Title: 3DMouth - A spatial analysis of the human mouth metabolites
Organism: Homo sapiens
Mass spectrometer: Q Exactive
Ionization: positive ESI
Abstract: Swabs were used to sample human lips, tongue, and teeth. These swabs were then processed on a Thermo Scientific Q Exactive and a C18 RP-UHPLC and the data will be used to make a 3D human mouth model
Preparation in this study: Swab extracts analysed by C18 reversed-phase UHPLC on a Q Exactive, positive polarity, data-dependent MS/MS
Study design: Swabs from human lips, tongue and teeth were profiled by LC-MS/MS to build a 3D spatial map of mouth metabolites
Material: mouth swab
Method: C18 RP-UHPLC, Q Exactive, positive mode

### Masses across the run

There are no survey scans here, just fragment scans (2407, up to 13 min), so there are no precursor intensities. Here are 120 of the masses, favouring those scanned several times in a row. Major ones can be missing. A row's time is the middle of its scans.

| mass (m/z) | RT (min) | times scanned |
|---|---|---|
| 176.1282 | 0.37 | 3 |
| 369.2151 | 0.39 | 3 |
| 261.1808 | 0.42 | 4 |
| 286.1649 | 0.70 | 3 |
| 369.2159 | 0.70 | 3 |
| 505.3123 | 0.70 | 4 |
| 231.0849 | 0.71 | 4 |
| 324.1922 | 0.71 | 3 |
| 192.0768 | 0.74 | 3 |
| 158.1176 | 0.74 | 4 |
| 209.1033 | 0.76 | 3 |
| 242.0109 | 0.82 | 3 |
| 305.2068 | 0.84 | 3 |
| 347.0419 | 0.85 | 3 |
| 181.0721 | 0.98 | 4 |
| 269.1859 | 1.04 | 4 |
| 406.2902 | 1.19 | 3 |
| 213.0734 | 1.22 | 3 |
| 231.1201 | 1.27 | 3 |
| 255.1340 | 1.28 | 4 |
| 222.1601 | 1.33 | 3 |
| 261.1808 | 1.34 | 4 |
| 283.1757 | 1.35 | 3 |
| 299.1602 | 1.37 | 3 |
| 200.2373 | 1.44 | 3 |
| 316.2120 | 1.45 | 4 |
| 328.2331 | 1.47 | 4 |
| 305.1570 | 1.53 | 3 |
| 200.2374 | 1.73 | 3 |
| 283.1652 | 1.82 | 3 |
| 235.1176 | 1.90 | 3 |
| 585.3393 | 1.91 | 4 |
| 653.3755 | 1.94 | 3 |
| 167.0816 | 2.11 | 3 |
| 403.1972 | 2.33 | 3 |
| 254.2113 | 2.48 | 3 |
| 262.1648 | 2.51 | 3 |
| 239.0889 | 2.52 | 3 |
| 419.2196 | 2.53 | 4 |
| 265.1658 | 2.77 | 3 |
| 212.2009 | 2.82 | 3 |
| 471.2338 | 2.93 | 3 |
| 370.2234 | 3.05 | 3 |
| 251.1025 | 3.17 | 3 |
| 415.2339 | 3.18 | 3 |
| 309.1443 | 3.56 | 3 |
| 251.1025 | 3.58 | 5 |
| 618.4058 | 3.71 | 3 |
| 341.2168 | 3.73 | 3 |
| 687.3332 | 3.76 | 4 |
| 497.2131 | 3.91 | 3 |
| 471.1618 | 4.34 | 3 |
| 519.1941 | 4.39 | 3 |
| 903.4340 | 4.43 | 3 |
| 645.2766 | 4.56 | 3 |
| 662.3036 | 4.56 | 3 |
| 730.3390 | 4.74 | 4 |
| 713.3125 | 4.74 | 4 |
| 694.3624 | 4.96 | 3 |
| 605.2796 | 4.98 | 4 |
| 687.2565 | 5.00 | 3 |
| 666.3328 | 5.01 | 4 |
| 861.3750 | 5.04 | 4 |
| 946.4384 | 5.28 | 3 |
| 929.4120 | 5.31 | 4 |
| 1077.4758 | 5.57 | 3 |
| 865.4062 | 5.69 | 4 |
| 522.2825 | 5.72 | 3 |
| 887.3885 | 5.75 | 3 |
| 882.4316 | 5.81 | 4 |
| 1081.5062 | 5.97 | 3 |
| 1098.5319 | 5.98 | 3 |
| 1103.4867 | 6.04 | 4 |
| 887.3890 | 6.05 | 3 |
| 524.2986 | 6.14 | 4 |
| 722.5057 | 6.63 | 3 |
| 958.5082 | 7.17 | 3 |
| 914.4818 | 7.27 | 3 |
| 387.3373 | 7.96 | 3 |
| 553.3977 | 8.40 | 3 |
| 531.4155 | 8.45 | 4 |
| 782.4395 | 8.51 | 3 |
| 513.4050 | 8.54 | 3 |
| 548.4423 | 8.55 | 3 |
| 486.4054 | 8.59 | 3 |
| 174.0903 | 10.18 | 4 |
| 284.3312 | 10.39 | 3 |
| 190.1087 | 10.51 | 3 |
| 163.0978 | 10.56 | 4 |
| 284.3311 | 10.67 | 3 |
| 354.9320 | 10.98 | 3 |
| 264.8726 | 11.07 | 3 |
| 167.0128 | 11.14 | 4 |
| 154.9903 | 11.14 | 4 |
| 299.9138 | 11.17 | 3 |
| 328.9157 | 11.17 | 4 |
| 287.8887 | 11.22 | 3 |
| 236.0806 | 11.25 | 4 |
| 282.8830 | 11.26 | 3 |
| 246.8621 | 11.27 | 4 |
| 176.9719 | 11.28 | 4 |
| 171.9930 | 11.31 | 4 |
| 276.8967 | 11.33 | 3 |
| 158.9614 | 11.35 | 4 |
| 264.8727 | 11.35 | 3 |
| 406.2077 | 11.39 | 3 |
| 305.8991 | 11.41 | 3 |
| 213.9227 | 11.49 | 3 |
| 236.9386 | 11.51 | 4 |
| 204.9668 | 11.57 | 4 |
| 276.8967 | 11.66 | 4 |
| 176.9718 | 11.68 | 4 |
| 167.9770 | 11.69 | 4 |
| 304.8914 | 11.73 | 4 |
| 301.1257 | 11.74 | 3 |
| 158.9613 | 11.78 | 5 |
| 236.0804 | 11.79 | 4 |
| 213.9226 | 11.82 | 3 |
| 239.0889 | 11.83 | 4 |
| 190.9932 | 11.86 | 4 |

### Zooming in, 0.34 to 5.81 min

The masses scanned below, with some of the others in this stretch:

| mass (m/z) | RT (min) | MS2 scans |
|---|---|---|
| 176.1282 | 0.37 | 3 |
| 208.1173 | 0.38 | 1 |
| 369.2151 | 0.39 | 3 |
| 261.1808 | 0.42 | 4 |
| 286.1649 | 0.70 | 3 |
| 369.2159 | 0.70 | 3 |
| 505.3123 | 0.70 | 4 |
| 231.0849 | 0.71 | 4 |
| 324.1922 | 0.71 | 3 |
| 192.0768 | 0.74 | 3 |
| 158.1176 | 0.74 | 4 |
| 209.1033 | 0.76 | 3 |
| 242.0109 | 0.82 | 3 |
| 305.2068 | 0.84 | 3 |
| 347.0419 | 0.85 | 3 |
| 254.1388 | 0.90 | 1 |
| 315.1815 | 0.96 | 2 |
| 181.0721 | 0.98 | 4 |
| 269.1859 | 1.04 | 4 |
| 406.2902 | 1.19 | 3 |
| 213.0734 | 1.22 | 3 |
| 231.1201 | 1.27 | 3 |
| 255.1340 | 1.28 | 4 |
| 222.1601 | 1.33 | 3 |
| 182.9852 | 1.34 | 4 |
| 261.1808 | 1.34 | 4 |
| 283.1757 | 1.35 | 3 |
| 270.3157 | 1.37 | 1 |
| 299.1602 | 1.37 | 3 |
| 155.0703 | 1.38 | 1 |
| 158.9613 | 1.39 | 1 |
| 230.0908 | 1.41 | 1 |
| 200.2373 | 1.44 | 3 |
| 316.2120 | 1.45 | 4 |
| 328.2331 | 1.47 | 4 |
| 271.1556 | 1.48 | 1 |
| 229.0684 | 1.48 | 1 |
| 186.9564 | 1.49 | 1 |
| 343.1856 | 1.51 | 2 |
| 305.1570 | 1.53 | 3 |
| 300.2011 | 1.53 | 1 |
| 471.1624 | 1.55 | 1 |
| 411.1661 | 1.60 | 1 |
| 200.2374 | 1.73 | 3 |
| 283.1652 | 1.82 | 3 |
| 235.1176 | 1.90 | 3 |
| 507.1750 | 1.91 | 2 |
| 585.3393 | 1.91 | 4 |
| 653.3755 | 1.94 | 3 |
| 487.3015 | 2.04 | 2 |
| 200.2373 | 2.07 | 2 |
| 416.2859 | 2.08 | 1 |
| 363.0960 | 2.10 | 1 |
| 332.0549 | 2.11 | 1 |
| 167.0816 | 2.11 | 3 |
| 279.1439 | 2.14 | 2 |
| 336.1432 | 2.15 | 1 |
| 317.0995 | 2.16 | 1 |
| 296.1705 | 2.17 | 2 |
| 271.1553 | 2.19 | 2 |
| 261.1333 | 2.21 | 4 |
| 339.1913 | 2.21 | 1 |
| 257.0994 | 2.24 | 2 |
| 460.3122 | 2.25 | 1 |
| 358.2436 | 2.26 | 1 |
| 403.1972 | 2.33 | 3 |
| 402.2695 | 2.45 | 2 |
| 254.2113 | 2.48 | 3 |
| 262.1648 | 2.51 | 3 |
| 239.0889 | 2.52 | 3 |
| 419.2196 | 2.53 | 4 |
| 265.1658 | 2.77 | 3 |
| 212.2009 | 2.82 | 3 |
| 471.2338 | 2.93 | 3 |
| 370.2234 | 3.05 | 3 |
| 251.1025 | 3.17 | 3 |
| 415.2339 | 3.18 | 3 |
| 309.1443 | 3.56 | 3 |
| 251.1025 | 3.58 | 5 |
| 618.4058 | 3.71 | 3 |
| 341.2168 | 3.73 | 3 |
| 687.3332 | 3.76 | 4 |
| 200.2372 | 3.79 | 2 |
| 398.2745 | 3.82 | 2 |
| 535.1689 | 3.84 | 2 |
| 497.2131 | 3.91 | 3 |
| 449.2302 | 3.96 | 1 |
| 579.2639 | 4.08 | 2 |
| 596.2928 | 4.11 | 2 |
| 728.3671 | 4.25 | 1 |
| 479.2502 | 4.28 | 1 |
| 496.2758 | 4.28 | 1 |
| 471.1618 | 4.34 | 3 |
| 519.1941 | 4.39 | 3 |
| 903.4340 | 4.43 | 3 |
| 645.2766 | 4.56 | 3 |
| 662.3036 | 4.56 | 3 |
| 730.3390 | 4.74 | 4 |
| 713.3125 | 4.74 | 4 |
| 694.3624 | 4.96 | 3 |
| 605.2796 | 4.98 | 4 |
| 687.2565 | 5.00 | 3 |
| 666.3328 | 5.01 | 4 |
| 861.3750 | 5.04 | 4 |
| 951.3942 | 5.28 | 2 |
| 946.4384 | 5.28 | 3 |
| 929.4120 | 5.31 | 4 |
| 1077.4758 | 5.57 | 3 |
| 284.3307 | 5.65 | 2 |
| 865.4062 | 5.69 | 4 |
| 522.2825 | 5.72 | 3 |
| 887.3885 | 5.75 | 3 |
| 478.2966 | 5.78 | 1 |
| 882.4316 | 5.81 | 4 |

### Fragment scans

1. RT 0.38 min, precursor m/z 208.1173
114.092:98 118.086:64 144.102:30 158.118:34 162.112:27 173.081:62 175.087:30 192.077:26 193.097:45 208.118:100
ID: Ion C8H18NO5+, likely [M+H]+ of C8H17NO5; structure open. Estimated probability 0.73.
Fragment ions: m/z 114.092 C6H12NO+ loss of C2H6O4; m/z 118.086 C5H12NO2+ loss of C3H6O3; m/z 144.102 C7H14NO2+ loss of CH2O2 + H2O; m/z 162.112 C7H16NO3+ loss of CH2O2; m/z 208.118 precursor

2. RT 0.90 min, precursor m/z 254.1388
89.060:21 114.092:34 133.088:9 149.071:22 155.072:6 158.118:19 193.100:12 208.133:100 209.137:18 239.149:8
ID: Ion formula probably C13H20NO4+. Estimated probability 0.66. Class: Carboxylic acids and derivatives.
Fragment ions: m/z 89.060 C4H9O2+ loss of C9H11NO2; m/z 114.092 C6H12NO+ loss of C7H8O3; m/z 133.088 C6H13O3+ loss of C7H7NO; m/z 158.118 C8H16NO2+ loss of C5H4O2; m/z 208.133 C12H18NO2+ loss of CH2O2

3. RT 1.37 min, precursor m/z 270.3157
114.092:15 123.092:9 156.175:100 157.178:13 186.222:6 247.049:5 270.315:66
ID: Ion formula probably C18H40N+. Estimated probability 0.60.
Fragment ions: m/z 156.175 C10H22N+ loss of C8H18; m/z 186.222 C12H28N+ loss of C6H12; m/z 270.315 precursor
Chance of each structure for C18H40N [M]+: dihexyl(dipropyl)azanium, CCCCCC[N+](CCC)(CCC)CCCCCC 27%; none of these 73%

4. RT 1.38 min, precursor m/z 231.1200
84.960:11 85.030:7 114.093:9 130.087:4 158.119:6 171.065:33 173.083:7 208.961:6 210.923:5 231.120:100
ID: Ion formula probably C9H20NaO5+. A better scan would help confirm this.

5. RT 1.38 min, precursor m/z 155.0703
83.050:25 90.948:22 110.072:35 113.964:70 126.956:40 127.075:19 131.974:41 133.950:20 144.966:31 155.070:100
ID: Ion formula probably C8H11O3+. A better scan would help confirm this. Much of the strong signal is not assigned to this ion.

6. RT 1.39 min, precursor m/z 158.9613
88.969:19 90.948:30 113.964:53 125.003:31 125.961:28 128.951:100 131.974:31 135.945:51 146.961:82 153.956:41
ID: Likely salt cluster ion. Estimated probability 0.80.

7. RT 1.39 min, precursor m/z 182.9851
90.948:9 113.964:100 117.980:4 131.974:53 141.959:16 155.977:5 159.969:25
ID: Likely inorganic or metal-containing ion. Estimated probability 0.80.

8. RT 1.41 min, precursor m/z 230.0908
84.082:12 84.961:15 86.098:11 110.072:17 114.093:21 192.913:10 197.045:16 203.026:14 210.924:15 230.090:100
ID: Composition C10H13N3NaO2+; not identified further. Another ion of the same compound would help confirm this.

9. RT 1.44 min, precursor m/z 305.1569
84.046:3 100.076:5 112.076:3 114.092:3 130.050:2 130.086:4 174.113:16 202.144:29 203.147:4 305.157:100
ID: Ion formula probably C12H26NaO7+. A better scan would help confirm this.

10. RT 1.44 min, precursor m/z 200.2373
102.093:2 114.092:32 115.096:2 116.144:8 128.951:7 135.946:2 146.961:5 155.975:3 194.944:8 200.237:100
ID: Ion formula probably C13H30N+.

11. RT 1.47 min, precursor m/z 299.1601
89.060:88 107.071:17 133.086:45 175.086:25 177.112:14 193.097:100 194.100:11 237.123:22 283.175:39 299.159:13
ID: By mass alone: 89.060 C4H9O2+. Commonly read as 89.060 (polyethylene glycol unit), though other structures fit. Ranked ion formulas (unconfirmed): C14H23N2O5+ 0.20. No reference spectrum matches.

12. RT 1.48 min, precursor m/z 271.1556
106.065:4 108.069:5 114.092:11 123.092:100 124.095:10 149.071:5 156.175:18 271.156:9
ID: Ion C15H19N4O+, likely [M+H]+ of C15H18N4O; structure open. Estimated probability 0.70.
Fragment ions: m/z 106.065 C7H8N+ loss of C8H11N3O; m/z 114.092 C6H12NO+ loss of C9H7N3; m/z 123.092 C7H11N2+ loss of C8H8N2O; m/z 149.071 C8H9N2O+ loss of C7H10N2; m/z 271.156 precursor
Chance of each structure for C15H18N4O [M+H]+: 1,3-bis(5-amino-2-methylphenyl)urea, Cc1ccc(N)cc1NC(=O)Nc1cc(N)ccc1C 45%; 1,3-bis(3-amino-4-methylphenyl)urea, Cc1ccc(NC(=O)Nc2ccc(C)c(N)c2)cc1N 5%; 1,3-bis(3-amino-2-methylphenyl)urea, Cc1c(N)cccc1NC(=O)Nc1cccc(N)c1C 3%; none of these 47%

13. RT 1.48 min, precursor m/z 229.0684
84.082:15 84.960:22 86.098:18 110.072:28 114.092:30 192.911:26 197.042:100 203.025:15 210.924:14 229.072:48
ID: Mass differences fit CH4O to 197.042. No confident formula. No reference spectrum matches.

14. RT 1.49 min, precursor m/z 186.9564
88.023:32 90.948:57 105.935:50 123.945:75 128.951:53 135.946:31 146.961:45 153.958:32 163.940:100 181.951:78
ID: Likely inorganic or metal-containing ion. Estimated probability 0.80.

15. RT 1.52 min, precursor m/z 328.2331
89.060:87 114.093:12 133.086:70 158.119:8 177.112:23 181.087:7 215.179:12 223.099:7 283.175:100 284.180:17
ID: [M+NH4]+ of C14H30O7; best candidate, uncertain: CCOCCOCCOCCOCCOCCOCCO. Estimated probability 0.60. Class: Organooxygen compounds.
Fragment ions: m/z 89.060 C4H9O2+; m/z 133.086 C6H13O3+; m/z 158.119 C8H16NO2+; m/z 177.112 C8H17O4+; m/z 283.175 C12H27O7+ loss of C2H7N
Chance of each structure for C14H30O7 [M+NH4]+: CCOCCOCCOCCOCCOCCOCCO 60%; none of these 40%

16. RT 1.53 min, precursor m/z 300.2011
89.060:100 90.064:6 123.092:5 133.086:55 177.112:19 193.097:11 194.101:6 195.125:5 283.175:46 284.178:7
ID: Best structure, with high confidence: Hexaethylene glycol, OCCOCCOCCOCCOCCOCCO (C12H26O7, [M+NH4]+). Estimated probability 0.92. Class: Organooxygen compounds.
Fragment ions: m/z 89.060 C4H9O2+ (*CCOCCO); m/z 133.086 C6H13O3+ (*CCOCCOCCO); m/z 283.175 C12H27O7+ loss of NH3
Chance of each structure for C12H26O7 [M+NH4]+: Hexaethylene glycol, OCCOCCOCCOCCOCCOCCO 92%; none of these 8%

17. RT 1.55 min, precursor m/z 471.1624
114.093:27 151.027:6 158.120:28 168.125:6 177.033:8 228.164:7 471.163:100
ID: Composition C20H32KO10+; not identified further. Another ion of the same compound would help confirm this.

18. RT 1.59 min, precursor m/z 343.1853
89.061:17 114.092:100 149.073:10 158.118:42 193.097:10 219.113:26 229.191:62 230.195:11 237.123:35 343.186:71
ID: By mass alone: 89.061 C4H9O2+. Commonly read as 89.061 (polyethylene glycol unit), though other structures fit. Ranked ion formulas (unconfirmed): C16H27N2O6+ 0.18. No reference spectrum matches.

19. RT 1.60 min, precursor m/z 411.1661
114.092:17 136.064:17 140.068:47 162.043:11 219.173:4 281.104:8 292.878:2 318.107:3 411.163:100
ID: Ion formula probably C16H23N6O7+. A better scan would help confirm this. Estimated probability 0.67.
Fragment ions: m/z 114.092 C6H12NO+; m/z 411.163 precursor

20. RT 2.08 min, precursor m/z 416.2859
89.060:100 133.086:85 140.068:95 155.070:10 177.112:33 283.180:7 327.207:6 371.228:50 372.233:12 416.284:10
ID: Ion C18H42NO9+, likely [M+NH4]+ of C18H38O9; structure open. Estimated probability 0.78. Class: Organooxygen compounds. A better scan would help confirm this.
Fragment ions: m/z 89.060 C4H9O2+; m/z 133.086 C6H13O3+; m/z 177.112 C8H17O4+; m/z 371.228 C16H35O9+ loss of C2H7N; m/z 416.284 precursor
Chance of each structure for C18H38O9 [M+NH4]+: 3,6,9,12,15,18,21,24-octaoxahexacosan-1-ol, CCOCCOCCOCCOCCOCCOCCOCCOCCO 30%; none of these 70%

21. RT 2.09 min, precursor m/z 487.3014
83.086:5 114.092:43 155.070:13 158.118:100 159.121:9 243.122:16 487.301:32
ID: Ranked ion formulas (unconfirmed): C24H43N2O8+ 0.14. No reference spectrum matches.

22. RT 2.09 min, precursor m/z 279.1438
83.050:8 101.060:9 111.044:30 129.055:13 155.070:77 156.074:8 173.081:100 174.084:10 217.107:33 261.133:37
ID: [M+H]+ of C12H22O7; a weak lead is O=C(CCCCC(=O)OCCOCCO)OCCO or something close to it. Estimated probability 0.52. Class: Fatty Acyls.
Fragment ions: m/z 83.050 C5H7O+ loss of C7H16O6; m/z 101.060 C5H9O2+ loss of C7H14O5; m/z 111.044 C6H7O2+; m/z 129.055 C6H9O3+ loss of C6H14O4; m/z 217.107 C10H17O5+ loss of C2H6O2; m/z 261.133 C12H21O6+ loss of H2O
Chance of each structure for C12H22O7 [M+H]+: O=C(CCCCC(=O)OCCOCCO)OCCO 27%; 6-[2-[2-(2-hydroxyethoxy)ethoxy]ethoxy]-6-oxohexanoic acid, O=C(O)CCCCC(=O)OCCOCCOCCO 3%; none of these 70%

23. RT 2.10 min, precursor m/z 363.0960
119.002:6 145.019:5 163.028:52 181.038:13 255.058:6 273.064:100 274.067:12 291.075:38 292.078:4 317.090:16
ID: Mass differences fit CH2O2 to 317.090. Ranked ion formulas (unconfirmed): C16H19N4O2S2+ 0.12. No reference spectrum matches.

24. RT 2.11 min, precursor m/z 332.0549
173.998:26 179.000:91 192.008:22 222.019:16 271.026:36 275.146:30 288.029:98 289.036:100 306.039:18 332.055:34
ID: Reads as iron adduct ion (FeC12H20O7+). Estimated probability 0.80.

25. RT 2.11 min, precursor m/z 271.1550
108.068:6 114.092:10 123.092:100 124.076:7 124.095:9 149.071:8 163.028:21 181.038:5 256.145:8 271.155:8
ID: Ion formula probably C15H19N4O+. Estimated probability 0.54.
Fragment ions: m/z 114.092 C6H12NO+ loss of C9H7N3; m/z 123.092 C7H11N2+ loss of C8H8N2O; m/z 124.076 C7H10NO+ loss of C8H9N3; m/z 149.071 C8H9N2O+ loss of C7H10N2; m/z 271.155 precursor
Chance of each structure for C15H18N4O [M+H]+: 1,3-bis(5-amino-2-methylphenyl)urea, Cc1ccc(N)cc1NC(=O)Nc1cc(N)ccc1C 23%; 1,3-bis(3-amino-4-methylphenyl)urea, Cc1ccc(NC(=O)Nc2ccc(C)c(N)c2)cc1N 7%; none of these 70%

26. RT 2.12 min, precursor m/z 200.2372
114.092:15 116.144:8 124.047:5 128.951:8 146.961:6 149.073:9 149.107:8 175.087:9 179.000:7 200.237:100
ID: Ion formula probably C13H30N+.

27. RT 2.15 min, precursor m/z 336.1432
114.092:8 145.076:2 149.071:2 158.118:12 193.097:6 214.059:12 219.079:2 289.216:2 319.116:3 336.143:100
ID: Ion formula probably C16H19N5NaO2+. Another ion of the same compound would help confirm this. Estimated probability 0.65.
Fragment ions: m/z 114.092 C6H12NO+; m/z 149.071 C8H9N2O+ loss of C8H10N3NaO; m/z 158.118 C8H16NO2+ loss of C8H3N4Na; m/z 214.059 C9H9N3NaO2+ loss of C7H10N2; m/z 319.116 C16H16N4NaO2+ loss of NH3; m/z 336.143 precursor

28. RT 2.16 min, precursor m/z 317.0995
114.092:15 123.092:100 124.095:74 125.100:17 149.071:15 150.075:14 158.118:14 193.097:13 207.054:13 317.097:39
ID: Comes out with scan 22, and the two masses fit one molecule, C12H22O7, as [M+H]+ there and [M+K]+ here. That would make the ion C12H22KO7+.

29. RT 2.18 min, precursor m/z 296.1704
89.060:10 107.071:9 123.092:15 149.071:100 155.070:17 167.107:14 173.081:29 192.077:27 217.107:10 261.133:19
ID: Appears at about the same time as scan 22, and together they fit one molecule, C12H22O7, as [M+H]+ there and [M+NH4]+ here. So this ion is probably C12H26NO7+.

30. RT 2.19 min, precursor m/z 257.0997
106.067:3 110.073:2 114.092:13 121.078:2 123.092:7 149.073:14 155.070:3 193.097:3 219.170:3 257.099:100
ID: Ion formula probably C10H18NaO6+. Another ion of the same compound would help confirm this.

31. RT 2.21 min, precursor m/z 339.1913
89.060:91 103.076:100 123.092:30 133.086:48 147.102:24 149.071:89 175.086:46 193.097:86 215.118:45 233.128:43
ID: Ion C17H27N2O5+, likely [M+H]+ of C17H26N2O5; structure open. A better scan would help confirm this. Estimated probability 0.72.
Fragment ions: m/z 103.076 C5H11O2+; m/z 123.092 C7H11N2+; m/z 147.102 C7H15O3+ loss of C10H12N2O2; m/z 149.071 C8H9N2O+ loss of C9H18O4; m/z 175.086 C10H11N2O+ loss of C7H16O4; m/z 193.097 C10H13N2O2+ loss of C7H14O3; m/z 233.128 C13H17N2O2+ loss of C4H10O3

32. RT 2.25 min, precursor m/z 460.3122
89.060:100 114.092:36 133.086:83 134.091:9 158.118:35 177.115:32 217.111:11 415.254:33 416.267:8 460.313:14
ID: Ion formula probably C20H46NO10+. Estimated probability 0.90. Class: Organooxygen compounds.
Fragment ions: m/z 89.060 C4H9O2+; m/z 133.086 C6H13O3+; m/z 158.118 C8H16NO2+; m/z 415.254 C18H39O10+ loss of C2H7N; m/z 460.313 precursor

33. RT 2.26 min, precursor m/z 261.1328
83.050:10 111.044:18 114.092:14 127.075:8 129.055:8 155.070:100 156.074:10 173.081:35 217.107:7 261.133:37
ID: Reads as magnesium adduct ion (MgC12H19N3O2+). Estimated probability 0.65.

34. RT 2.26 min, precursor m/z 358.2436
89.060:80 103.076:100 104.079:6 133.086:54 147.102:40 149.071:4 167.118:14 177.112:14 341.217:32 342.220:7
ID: [M+NH4]+ of C15H32O8, probably COCCOCCOCCOCCOCCOCCOCCO. Estimated probability 0.76. Class: Organooxygen compounds.
Fragment ions: m/z 89.060 C4H9O2+; m/z 103.076 C5H11O2+ (*CCOCCOC); m/z 133.086 C6H13O3+; m/z 147.102 C7H15O3+ (*CCOCCOCCOC); m/z 177.112 C8H17O4+; m/z 341.217 C15H33O8+ loss of NH3
Chance of each structure for C15H32O8 [M+NH4]+: COCCOCCOCCOCCOCCOCCOCCO 76%; none of these 24%

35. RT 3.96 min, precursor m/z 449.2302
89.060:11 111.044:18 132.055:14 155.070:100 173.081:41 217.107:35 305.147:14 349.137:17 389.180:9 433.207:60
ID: Ion formula probably C21H34N2NaO7+. Another ion of the same compound would help confirm this. Estimated probability 0.70.
Fragment ions: m/z 89.060 C4H9O2+; m/z 111.044 C6H7O2+; m/z 305.147 C14H22N2NaO4+ loss of C7H12O3; m/z 349.137 C15H22N2NaO6+ loss of C6H12O

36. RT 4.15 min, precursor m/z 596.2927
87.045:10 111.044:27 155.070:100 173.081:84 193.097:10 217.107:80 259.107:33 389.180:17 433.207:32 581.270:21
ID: Ion formula probably C26H46NO14+. Estimated probability 0.90. Class: Carboxylic acids and derivatives. A better scan would help confirm this.
Fragment ions: m/z 87.045 C4H7O2+; m/z 111.044 C6H7O2+; m/z 217.107 C10H17O5+; m/z 389.180 C18H29O9+; m/z 433.207 C20H33O10+ loss of C6H13NO4

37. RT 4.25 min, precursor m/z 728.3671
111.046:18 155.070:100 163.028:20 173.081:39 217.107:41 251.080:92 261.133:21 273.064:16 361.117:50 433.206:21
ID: No confident formula. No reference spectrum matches.

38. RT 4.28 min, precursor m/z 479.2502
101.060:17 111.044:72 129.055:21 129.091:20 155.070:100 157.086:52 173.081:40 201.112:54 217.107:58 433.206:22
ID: Ion C22H39O11+, likely [M+H]+ of C22H38O11; structure open. Estimated probability 0.79.
Fragment ions: m/z 101.060 C5H9O2+; m/z 111.044 C6H7O2+; m/z 129.055 C6H9O3+; m/z 129.091 C7H13O2+; m/z 157.086 C8H13O3+; m/z 201.112 C10H17O4+; m/z 217.107 C10H17O5+; m/z 433.206 C20H33O10+ loss of C2H6O
Chance of each structure for C22H38O11 [M+H]+: CCOC(=O)CCCCC(=O)OCCOCCOCCOC(=O)CCCCC(=O)OCCO (in silico) 7%; CCOC(=O)CCCCC(=O)OCCOCCOC(=O)CCCCC(=O)OCCOCCO (in silico) 3%; none of these 90%

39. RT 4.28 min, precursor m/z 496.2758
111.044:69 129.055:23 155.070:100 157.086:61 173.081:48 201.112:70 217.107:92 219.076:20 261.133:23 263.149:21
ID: Comes out with scan 38, and together they fit one molecule, C22H38O11, as [M+H]+ there and [M+NH4]+ here. The ion is then C22H42NO11+.
Fragment ions: m/z 111.044 C6H7O2+; m/z 129.055 C6H9O3+; m/z 157.086 C8H13O3+; m/z 201.112 C10H17O4+; m/z 217.107 C10H17O5+; m/z 261.133 C12H21O6+; m/z 263.149 C12H23O6+

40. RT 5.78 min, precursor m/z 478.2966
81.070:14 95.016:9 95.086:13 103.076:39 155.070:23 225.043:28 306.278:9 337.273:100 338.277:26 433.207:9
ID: Ion formula probably C23H45NO7P+. Estimated probability 0.75. Class: Glycerophospholipids.
Fragment ions: m/z 81.070 C6H9+; m/z 95.086 C7H11+; m/z 103.076 C5H11O2+; m/z 306.278 C20H36NO+ loss of C3H9O6P; m/z 337.273 C21H37O3+ loss of C2H8NO4P

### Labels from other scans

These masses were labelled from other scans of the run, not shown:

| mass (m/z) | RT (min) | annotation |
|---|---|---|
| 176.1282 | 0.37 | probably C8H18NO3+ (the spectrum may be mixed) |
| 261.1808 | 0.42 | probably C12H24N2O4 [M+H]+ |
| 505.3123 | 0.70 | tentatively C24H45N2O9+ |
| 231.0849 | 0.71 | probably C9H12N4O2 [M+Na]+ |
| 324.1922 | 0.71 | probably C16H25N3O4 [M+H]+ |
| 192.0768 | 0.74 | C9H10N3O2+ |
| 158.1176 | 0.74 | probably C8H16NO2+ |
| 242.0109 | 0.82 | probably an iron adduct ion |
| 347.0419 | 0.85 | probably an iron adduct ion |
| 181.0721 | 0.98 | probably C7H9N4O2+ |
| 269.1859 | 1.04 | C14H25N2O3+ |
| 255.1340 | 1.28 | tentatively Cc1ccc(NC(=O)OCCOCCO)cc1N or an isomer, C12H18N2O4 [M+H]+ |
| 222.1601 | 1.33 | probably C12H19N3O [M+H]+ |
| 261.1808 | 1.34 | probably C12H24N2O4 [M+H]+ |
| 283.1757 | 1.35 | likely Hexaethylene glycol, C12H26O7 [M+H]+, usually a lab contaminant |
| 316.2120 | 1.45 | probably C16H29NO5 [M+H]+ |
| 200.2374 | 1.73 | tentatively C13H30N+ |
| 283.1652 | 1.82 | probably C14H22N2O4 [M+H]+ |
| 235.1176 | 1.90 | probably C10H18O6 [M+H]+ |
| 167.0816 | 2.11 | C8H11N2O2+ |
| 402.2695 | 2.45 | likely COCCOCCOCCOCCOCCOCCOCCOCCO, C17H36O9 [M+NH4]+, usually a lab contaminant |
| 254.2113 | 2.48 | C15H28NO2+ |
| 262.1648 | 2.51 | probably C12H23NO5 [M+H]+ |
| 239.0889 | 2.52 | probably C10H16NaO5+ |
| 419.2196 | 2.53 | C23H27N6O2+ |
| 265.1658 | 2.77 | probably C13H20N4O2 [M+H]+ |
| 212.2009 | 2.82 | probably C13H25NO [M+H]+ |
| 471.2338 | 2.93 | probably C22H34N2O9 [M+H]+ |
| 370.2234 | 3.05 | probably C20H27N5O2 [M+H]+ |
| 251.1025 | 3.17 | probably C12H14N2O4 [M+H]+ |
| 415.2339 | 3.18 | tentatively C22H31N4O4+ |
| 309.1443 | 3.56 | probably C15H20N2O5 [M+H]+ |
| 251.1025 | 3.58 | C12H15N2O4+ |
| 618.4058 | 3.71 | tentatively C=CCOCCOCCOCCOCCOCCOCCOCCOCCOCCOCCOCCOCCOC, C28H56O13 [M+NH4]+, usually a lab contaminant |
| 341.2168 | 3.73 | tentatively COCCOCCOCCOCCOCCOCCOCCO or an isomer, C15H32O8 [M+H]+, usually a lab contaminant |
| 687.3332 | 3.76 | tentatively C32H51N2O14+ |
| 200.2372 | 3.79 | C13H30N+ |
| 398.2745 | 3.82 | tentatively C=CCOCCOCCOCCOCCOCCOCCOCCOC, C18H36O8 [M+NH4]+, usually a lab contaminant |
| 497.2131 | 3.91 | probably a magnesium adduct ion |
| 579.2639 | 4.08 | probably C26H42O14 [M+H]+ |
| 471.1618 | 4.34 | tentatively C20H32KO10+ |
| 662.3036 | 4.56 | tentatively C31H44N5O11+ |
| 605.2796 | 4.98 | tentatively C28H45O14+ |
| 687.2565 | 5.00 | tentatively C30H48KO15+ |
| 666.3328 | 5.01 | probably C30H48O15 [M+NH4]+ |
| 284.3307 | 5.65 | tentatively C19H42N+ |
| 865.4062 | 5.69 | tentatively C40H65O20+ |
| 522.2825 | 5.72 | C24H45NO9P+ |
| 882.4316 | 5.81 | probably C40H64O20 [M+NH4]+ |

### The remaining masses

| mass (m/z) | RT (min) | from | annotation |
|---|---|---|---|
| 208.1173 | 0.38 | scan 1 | probably C8H17NO5 [M+H]+ |
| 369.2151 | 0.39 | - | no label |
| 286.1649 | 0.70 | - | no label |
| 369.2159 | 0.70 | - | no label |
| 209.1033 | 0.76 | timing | probably [M+H]+ of the molecule that gives 231.0849 (C9H12N4O2) |
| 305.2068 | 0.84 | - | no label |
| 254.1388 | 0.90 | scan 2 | tentatively C13H20NO4+ |
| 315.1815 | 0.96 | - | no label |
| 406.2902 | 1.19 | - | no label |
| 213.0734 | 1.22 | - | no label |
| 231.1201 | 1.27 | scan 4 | tentatively C9H20NaO5+ |
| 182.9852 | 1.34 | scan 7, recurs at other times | probably an inorganic or metal-containing ion (perhaps background, or a peak's tail) |
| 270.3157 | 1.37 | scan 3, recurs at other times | tentatively C18H40N+ (perhaps background, or a peak's tail) |
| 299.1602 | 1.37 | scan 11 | no label |
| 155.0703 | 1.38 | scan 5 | tentatively C8H11O3+ (the spectrum may be mixed) |
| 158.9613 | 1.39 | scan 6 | probably a salt cluster ion |
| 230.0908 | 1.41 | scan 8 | probably C10H13N3NaO2+ |
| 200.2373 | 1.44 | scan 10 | tentatively C13H30N+ |
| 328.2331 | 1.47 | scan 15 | tentatively CCOCCOCCOCCOCCOCCOCCO, C14H30O7 [M+NH4]+, usually a lab contaminant |
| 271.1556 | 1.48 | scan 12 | probably C15H18N4O [M+H]+ |
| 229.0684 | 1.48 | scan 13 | no label |
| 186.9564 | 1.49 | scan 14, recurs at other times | probably an inorganic or metal-containing ion (perhaps background, or a peak's tail) |
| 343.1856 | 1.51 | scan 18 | no label |
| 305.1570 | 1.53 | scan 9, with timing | probably [M+Na]+ of the molecule that gives 300.2011 (Hexaethylene glycol), usually a lab contaminant |
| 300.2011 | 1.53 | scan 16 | Hexaethylene glycol, C12H26O7 [M+NH4]+, usually a lab contaminant |
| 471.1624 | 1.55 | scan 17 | probably C20H32KO10+ |
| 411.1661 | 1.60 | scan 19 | tentatively C16H23N6O7+ |
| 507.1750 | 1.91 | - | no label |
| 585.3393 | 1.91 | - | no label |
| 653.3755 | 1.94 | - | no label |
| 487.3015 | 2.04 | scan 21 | no label |
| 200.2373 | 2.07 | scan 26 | tentatively C13H30N+ |
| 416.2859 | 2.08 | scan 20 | probably C18H38O9 [M+NH4]+ |
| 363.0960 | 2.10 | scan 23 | no label |
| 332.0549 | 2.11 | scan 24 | probably an iron adduct ion |
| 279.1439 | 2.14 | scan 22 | tentatively O=C(CCCCC(=O)OCCOCCO)OCCO or an isomer, C12H22O7 [M+H]+, usually a lab contaminant |
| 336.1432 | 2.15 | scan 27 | tentatively C16H19N5NaO2+ |
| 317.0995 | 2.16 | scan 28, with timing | probably [M+K]+ of the molecule that gives 279.1439 (tentatively O=C(CCCCC(=O)OCCOCCO)OCCO or an isomer), usually a lab contaminant |
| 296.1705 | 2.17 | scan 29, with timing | probably [M+NH4]+ of the molecule that gives 279.1439 (tentatively O=C(CCCCC(=O)OCCOCCO)OCCO or an isomer), usually a lab contaminant |
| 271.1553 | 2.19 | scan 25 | tentatively C15H19N4O+ |
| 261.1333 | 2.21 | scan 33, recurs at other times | probably a magnesium adduct ion (perhaps background, or a peak's tail) |
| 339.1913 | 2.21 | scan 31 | probably C17H26N2O5 [M+H]+ |
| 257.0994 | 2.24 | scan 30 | tentatively C10H18NaO6+ |
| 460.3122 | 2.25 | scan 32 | tentatively C20H46NO10+ |
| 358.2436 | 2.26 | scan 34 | likely COCCOCCOCCOCCOCCOCCOCCO, C15H32O8 [M+NH4]+, usually a lab contaminant |
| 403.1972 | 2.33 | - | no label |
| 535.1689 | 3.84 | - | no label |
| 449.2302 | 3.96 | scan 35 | tentatively C21H34N2NaO7+ |
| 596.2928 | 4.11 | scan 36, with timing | probably [M+NH4]+ of the molecule that gives 579.2639 (C26H42O14) |
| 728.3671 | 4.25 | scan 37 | no label |
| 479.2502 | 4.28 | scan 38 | probably C22H38O11 [M+H]+ |
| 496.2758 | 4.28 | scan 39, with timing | probably [M+NH4]+ of the molecule that gives 479.2502 (C22H38O11) |
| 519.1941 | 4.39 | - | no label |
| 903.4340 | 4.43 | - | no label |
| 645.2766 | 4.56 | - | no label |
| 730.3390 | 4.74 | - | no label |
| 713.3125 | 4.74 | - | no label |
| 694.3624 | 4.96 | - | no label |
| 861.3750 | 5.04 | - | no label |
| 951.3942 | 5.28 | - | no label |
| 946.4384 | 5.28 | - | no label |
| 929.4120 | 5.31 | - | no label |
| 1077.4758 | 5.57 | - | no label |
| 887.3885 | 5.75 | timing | probably [M+Na]+ of the molecule that gives 882.4316 (C40H64O20) |
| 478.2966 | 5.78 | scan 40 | tentatively C23H45NO7P+ |

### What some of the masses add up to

- At 0.71 min, 2 masses probably come from one molecule, C9H12N4O2: 231.0849 [M+Na]+ and 209.1033 [M+H]+.
- At 1.53 min, 2 masses probably come from one molecule, Hexaethylene glycol (C12H26O7), usually a lab contaminant: 300.2011 [M+NH4]+ and 305.1570 [M+Na]+.
- At 2.14 min, 3 masses probably come from one molecule, tentatively O=C(CCCCC(=O)OCCOCCO)OCCO or an isomer (C12H22O7), usually a lab contaminant: 279.1439 [M+H]+, 296.1705 [M+NH4]+ and 317.0995 [M+K]+.
- At 4.08 min, 2 masses probably come from one molecule, C26H42O14: 579.2639 [M+H]+ and 596.2928 [M+NH4]+.
- At 4.28 min, 2 masses probably come from one molecule, C22H38O11: 479.2502 [M+H]+ and 496.2758 [M+NH4]+.
- At 5.81 min, 2 masses probably come from one molecule, C40H64O20: 882.4316 [M+NH4]+ and 887.3885 [M+Na]+.